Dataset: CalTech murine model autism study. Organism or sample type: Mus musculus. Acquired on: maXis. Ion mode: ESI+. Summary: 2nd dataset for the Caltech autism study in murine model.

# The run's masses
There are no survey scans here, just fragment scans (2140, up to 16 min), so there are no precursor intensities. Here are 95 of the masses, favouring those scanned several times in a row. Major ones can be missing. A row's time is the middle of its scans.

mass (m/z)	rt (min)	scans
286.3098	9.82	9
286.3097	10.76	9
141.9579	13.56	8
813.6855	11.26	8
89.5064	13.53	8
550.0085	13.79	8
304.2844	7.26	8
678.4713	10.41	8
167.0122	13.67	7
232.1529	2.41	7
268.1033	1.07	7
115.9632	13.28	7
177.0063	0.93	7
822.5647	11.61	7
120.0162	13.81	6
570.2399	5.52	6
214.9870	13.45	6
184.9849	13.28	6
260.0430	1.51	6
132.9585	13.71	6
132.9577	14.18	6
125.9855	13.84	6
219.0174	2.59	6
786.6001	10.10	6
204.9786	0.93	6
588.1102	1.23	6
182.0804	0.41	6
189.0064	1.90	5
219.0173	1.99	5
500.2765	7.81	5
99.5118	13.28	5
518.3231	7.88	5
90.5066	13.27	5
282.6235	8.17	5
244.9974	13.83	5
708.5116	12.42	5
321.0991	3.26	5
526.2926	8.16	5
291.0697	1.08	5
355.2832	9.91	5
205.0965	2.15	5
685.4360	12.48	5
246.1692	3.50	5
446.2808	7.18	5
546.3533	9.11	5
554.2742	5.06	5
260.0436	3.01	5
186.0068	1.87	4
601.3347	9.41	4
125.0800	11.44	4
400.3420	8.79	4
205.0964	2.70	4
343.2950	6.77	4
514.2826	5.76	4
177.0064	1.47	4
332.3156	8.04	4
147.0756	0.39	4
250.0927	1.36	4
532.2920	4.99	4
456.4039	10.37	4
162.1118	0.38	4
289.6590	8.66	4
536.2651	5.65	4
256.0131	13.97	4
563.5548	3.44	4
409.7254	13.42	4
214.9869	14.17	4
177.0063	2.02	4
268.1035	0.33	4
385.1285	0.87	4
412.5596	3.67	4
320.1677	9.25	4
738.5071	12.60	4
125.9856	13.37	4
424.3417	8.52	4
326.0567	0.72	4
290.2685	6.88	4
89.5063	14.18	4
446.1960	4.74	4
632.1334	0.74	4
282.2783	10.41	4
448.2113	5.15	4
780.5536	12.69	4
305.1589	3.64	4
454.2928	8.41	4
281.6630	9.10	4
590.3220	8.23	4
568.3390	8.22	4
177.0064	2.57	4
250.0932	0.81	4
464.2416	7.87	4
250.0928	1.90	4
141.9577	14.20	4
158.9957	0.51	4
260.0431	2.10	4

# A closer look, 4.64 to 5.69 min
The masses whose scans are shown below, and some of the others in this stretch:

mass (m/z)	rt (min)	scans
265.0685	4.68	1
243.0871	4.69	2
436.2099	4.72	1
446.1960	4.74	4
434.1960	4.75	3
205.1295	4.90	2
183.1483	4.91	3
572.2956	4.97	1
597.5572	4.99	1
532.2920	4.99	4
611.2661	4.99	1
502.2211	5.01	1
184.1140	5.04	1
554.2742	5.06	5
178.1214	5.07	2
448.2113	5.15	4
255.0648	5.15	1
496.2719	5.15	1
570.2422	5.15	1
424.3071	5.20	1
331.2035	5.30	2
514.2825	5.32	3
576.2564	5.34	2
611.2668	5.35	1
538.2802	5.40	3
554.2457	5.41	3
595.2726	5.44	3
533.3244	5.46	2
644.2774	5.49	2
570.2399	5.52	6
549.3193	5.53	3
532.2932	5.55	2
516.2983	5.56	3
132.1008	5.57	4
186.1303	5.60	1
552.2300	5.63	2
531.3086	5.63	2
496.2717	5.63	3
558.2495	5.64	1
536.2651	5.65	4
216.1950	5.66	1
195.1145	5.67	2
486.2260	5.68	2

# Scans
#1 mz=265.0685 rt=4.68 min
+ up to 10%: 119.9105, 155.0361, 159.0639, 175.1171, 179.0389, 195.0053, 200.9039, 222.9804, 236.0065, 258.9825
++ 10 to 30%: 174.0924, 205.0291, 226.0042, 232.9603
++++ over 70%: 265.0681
Ion formula probably C12H10N4NaO2+. This ion alone may not settle the call.

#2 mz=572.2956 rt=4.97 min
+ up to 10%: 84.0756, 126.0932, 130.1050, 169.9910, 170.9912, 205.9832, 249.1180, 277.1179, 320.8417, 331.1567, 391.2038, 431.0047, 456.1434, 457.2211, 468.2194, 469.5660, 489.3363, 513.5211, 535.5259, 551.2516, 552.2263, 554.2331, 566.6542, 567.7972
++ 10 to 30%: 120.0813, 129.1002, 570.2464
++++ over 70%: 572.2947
Not annotated.

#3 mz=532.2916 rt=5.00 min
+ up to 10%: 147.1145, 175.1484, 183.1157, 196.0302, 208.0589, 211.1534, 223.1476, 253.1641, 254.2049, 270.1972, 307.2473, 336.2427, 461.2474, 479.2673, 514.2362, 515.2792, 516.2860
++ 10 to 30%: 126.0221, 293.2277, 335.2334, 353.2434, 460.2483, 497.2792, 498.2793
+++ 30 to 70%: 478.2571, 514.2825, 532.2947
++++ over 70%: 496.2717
Ion C26H46NO8S+, likely [M+H]+ of C26H45NO8S; structure open. Class: Steroids and steroid derivatives.
Assigned peaks:
514.2825 C26H44NO7S+
496.2717 C26H42NO6S+
479.2673 C23H43O8S+
293.2277 C19H33S+
253.1641 C11H25O6+
223.1476 C17H19+
208.0589 C10H10NO4+
183.1157 C14H15+
175.1484 C13H19+
126.0221 C2H8NO3S+

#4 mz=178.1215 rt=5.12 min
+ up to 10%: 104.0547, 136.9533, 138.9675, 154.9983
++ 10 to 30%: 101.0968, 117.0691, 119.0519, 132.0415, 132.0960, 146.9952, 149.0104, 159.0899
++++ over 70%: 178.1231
Composition C11H16NO+; not identified further. This scan alone may not settle the call.

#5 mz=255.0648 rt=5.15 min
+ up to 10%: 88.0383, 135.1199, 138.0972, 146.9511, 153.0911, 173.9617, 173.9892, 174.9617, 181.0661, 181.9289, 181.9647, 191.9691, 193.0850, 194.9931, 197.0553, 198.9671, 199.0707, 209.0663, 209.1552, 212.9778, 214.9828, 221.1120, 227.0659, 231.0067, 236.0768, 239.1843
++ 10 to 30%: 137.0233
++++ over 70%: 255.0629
Ion formula probably C15H11O4+.

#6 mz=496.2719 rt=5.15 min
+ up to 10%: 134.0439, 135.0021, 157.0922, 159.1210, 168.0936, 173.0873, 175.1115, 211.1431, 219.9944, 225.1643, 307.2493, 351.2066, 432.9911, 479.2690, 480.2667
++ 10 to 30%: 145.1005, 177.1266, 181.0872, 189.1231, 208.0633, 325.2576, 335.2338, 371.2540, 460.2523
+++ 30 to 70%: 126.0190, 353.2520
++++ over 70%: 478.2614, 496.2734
Composition C26H42NO6S+; not identified further.
Assigned peaks:
496.2734 C26H42NO6S+ precursor
478.2614 C26H40NO5S+
460.2523 C26H38NO4S+
353.2520 C21H37O2S+
335.2338 C24H31O+
325.2576 C20H37OS+
225.1643 C17H21+
208.0633 C7H14NO4S+
177.1266 C12H17O+
175.1115 C12H15O+
159.1210 C9H19S+
145.1005 C11H13+
134.0439 C4H8NO4+
126.0190 C5H4NO3+

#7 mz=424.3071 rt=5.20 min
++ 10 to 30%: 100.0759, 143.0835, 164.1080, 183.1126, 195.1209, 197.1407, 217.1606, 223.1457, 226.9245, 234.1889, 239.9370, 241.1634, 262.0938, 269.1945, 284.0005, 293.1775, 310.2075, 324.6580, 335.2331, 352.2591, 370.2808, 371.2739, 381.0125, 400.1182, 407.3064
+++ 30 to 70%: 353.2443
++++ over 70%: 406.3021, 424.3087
Ion formula probably C24H42NO5+.

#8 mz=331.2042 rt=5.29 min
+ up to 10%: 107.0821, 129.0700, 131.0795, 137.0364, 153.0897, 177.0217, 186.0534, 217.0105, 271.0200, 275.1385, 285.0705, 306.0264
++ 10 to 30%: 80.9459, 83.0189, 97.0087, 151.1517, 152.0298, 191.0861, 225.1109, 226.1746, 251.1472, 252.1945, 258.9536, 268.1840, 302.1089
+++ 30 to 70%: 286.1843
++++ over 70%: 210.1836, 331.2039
Composition C16H31N2O3S+; not identified further. Class: Carboxylic acids and derivatives. This scan alone may not settle the call.
Assigned peaks:
331.2039 C16H31N2O3S+ precursor
286.1843 C15H28NO2S+
252.1945 C15H26NO2+
251.1472 C15H23OS+
210.1836 C13H24NO+
153.0897 C9H13O2+
137.0364 C3H9N2O2S+
129.0700 C10H9+
107.0821 C3H11N2O2+

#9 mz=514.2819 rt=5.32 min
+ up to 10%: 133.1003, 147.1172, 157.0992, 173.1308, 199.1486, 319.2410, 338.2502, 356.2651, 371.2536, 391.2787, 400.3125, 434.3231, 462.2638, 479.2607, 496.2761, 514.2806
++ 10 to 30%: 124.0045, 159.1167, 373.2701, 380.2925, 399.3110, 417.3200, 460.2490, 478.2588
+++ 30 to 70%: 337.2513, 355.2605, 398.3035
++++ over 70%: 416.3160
Ion C26H44NO7S+, likely [M+H]+ of C26H43NO7S; structure open.
Assigned peaks:
514.2806 C26H44NO7S+ precursor
478.2588 C26H40NO5S+
460.2490 C26H38NO4S+
434.3231 C26H44NO4+
416.3160 C26H42NO3+
399.3110 C23H43O5+
373.2701 C24H37O3+
355.2605 C24H35O2+
338.2502 C20H36NOS+
337.2513 C24H33O+
319.2410 C24H31+
199.1486 C15H19+
173.1308 C13H17+
159.1167 C12H15+
147.1172 C11H15+
133.1003 C10H13+

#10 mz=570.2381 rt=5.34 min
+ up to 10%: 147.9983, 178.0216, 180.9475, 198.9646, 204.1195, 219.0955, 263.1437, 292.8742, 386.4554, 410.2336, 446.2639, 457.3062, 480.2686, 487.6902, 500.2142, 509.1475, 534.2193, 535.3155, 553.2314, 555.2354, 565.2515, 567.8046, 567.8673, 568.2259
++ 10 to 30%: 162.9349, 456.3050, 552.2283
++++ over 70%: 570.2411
Tentative formulas, best first: C22H47NNaO8P2S+, score 0.18. Losses from the precursor: H2O to 552.2283, 2 H2O to 534.2193.

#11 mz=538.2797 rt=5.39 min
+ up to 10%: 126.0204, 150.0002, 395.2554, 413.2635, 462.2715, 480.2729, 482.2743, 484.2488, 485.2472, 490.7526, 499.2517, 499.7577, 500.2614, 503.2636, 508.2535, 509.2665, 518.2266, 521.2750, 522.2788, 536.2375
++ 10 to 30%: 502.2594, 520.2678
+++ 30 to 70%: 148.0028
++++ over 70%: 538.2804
Ion C26H45NNaO7S+, likely [M+Na]+ of C26H45NO7S; structure open. Class: Steroids and steroid derivatives.
Assigned peaks:
538.2804 C26H45NNaO7S+ precursor
520.2678 C26H43NNaO6S+
500.2614 C23H43NNaO7S+
413.2635 C24H38NaO4+
126.0204 C2H8NO3S+

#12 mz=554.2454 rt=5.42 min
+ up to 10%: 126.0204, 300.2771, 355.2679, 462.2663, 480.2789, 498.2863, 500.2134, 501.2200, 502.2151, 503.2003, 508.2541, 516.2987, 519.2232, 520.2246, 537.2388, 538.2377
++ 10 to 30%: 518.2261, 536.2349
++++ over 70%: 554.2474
Losses from the precursor: H2O to 536.2349, 2 H2O to 518.2261, 3 H2O to 500.2134.

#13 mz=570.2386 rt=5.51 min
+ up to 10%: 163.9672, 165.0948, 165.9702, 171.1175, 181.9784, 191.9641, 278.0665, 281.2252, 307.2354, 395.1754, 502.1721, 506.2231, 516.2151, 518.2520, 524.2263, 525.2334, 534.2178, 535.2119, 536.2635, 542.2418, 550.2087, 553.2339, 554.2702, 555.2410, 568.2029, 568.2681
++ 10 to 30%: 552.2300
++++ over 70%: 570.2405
Ion C27H34FN7O4P+; neutral C27H33FN7O4P, RDBE 15; structure open.
Assigned peaks:
570.2405 C27H34FN7O4P+ precursor
552.2300 C27H32FN7O3P+
542.2418 C26H34FN7O3P+
525.2334 C26H34N6O4P+
502.1721 C22H26FN7O4P+

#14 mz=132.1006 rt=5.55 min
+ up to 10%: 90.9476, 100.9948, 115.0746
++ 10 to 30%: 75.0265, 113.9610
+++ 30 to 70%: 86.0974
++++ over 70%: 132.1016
Composition C6H14NO2+; not identified further.
Assigned peaks:
132.1016 C6H14NO2+ precursor
115.0746 C6H11O2+
86.0974 C5H12N+
Candidates for C6H13NO2 [M+H]+, with the chance of each:
17% Leucine, CC(C)CC(N)C(=O)O
4% Isoleucine, CCC(C)C(N)C(=O)O
79% not listed

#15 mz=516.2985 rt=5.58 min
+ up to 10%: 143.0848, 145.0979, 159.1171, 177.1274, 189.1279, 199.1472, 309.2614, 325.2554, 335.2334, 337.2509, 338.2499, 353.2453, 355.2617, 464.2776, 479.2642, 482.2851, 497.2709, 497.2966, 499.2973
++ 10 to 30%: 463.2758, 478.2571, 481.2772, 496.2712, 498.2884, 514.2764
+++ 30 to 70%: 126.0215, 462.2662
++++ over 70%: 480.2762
Level 3: C26H45NO7S | [M+H]+ | taurohyocholic acid or isomer | CC(CCC(=O)NCCS(=O)(=O)O)C1CCC2C3C(O)C(O)C4CC(O)CCC4(C)C3CCC12C.
Assigned peaks:
498.2884 C26H44NO6S+
480.2762 C26H42NO5S+
462.2662 C26H40NO4S+
355.2617 C24H35O2+
337.2509 C24H33O+
126.0215 C2H8NO3S+

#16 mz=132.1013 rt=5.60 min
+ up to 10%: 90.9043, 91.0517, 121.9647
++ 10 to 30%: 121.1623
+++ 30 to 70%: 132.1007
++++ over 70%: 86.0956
Ion C6H14NO2+, likely [M+H]+ of C6H13NO2; structure open.
Assigned peaks:
132.1007 C6H14NO2+ precursor
86.0956 C5H12N+
Candidates for C6H13NO2 [M+H]+, with the chance of each:
36% Leucine, CC(C)CC(N)C(=O)O
64% not listed

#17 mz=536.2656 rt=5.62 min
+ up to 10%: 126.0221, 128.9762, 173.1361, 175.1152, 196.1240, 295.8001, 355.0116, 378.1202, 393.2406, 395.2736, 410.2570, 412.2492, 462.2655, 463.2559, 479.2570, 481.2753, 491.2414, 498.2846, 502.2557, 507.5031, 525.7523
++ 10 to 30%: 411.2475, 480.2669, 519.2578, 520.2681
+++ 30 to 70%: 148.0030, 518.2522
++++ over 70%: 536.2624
Ion C26H43NNaO7S+, likely [M+Na]+ of C26H43NO7S; structure open. Class: Steroids and steroid derivatives.
Assigned peaks:
536.2624 C26H43NNaO7S+ precursor
518.2522 C26H41NNaO6S+
491.2414 C25H40NaO6S+
411.2475 C24H36NaO4+
410.2570 C19H40NO6S+
175.1152 C9H19OS+
173.1361 C10H21S+
126.0221 C2H8NO3S+
Candidates for C26H43NO7S [M+Na]+, with the chance of each:
11% 7-oxo-taurodeoxycholate, CC(CCC(=O)NCCS(=O)(=O)O)C1CCC2C3C(=O)CC4CC(O)CCC4(C)C3CC(O)C12C
5% CC(CCC(=O)NCCS(=O)(=O)O)C1CCC2C3C(O)C(=O)C4CC(O)CCC4(C)C3CCC12C (in silico)
84% not listed

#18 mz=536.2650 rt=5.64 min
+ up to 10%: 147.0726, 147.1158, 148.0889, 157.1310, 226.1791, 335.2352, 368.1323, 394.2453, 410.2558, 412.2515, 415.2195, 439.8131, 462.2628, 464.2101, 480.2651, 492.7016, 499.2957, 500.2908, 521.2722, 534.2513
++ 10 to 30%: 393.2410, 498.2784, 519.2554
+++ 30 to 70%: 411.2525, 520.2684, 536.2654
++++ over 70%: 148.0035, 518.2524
Ion C26H43NNaO7S+, likely [M+Na]+ of C26H43NO7S; structure open. Class: Steroids and steroid derivatives.
Assigned peaks:
536.2654 C26H43NNaO7S+ precursor
518.2524 C26H41NNaO6S+
462.2628 C24H41NNaO4S+
147.1158 C11H15+

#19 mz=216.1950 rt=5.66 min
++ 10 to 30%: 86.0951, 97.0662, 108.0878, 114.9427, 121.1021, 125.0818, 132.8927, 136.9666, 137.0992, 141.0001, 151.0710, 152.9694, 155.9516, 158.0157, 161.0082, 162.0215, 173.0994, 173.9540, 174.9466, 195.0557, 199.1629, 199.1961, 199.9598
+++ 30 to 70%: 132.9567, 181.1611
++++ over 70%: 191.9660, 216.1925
No annotation.

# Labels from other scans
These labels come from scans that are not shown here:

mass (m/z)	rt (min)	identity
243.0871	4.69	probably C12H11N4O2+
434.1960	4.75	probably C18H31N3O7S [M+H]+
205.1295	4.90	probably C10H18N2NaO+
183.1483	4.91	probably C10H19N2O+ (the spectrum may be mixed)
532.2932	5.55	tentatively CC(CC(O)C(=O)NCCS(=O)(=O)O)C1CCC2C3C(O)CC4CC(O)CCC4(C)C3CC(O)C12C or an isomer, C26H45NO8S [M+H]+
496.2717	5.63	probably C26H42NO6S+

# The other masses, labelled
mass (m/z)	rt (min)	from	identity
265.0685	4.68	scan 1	tentatively C12H10N4NaO2+
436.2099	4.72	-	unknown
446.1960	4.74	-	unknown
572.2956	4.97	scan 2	unknown
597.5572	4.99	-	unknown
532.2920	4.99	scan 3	probably C26H45NO8S [M+H]+
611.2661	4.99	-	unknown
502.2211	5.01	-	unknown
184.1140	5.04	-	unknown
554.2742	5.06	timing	probably [M+Na]+ of the molecule that gives 532.2920 (C26H45NO8S)
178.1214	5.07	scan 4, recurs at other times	probably C11H16NO+ (perhaps background, or a peak's tail)
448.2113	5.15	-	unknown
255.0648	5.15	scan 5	tentatively C15H11O4+
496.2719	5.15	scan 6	C26H42NO6S+
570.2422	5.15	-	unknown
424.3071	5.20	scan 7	tentatively C24H42NO5+
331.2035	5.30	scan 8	probably C16H31N2O3S+
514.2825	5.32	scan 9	probably C26H43NO7S [M+H]+
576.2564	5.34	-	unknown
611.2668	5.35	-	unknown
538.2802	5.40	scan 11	probably C26H45NO7S [M+Na]+
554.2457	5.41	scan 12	unknown
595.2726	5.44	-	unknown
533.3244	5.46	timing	probably [M+NH4]+ of the molecule that gives 538.2802 (C26H45NO7S)
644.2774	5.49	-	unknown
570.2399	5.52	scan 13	C27H34FN7O4P+
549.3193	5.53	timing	probably [M+NH4]+ of the molecule that gives 532.2932 (C26H45NO8S)
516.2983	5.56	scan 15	tentatively taurohyocholic acid or an isomer, C26H45NO7S [M+H]+
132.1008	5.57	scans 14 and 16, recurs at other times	probably C6H13NO2 [M+H]+ (perhaps background, or a peak's tail)
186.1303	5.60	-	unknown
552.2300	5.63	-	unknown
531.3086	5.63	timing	probably [M+NH4]+ of the molecule that gives 536.2651 (C26H43NO7S)
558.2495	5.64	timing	probably [M+2Na-H]+ of the molecule that gives 536.2651 (C26H43NO7S)
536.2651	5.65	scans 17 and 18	probably C26H43NO7S [M+Na]+
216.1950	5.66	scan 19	unknown
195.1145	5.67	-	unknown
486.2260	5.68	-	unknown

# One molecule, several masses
- At 4.99 min, 2 masses probably come from one molecule, C26H45NO8S: 532.2920 [M+H]+ and 554.2742 [M+Na]+.
- At 5.40 min, 2 masses probably come from one molecule, C26H45NO7S: 538.2802 [M+Na]+ and 533.3244 [M+NH4]+.
- At 5.55 min, 2 masses probably come from one molecule, tentatively CC(CC(O)C(=O)NCCS(=O)(=O)O)C1CCC2C3C(O)CC4CC(O)CCC4(C)C3CC(O)C12C or an isomer (C26H45NO8S): 532.2932 [M+H]+ and 549.3193 [M+NH4]+.
- At 5.65 min, 3 masses probably come from one molecule, C26H43NO7S: 536.2651 [M+Na]+, 531.3086 [M+NH4]+ and 558.2495 [M+2Na-H]+.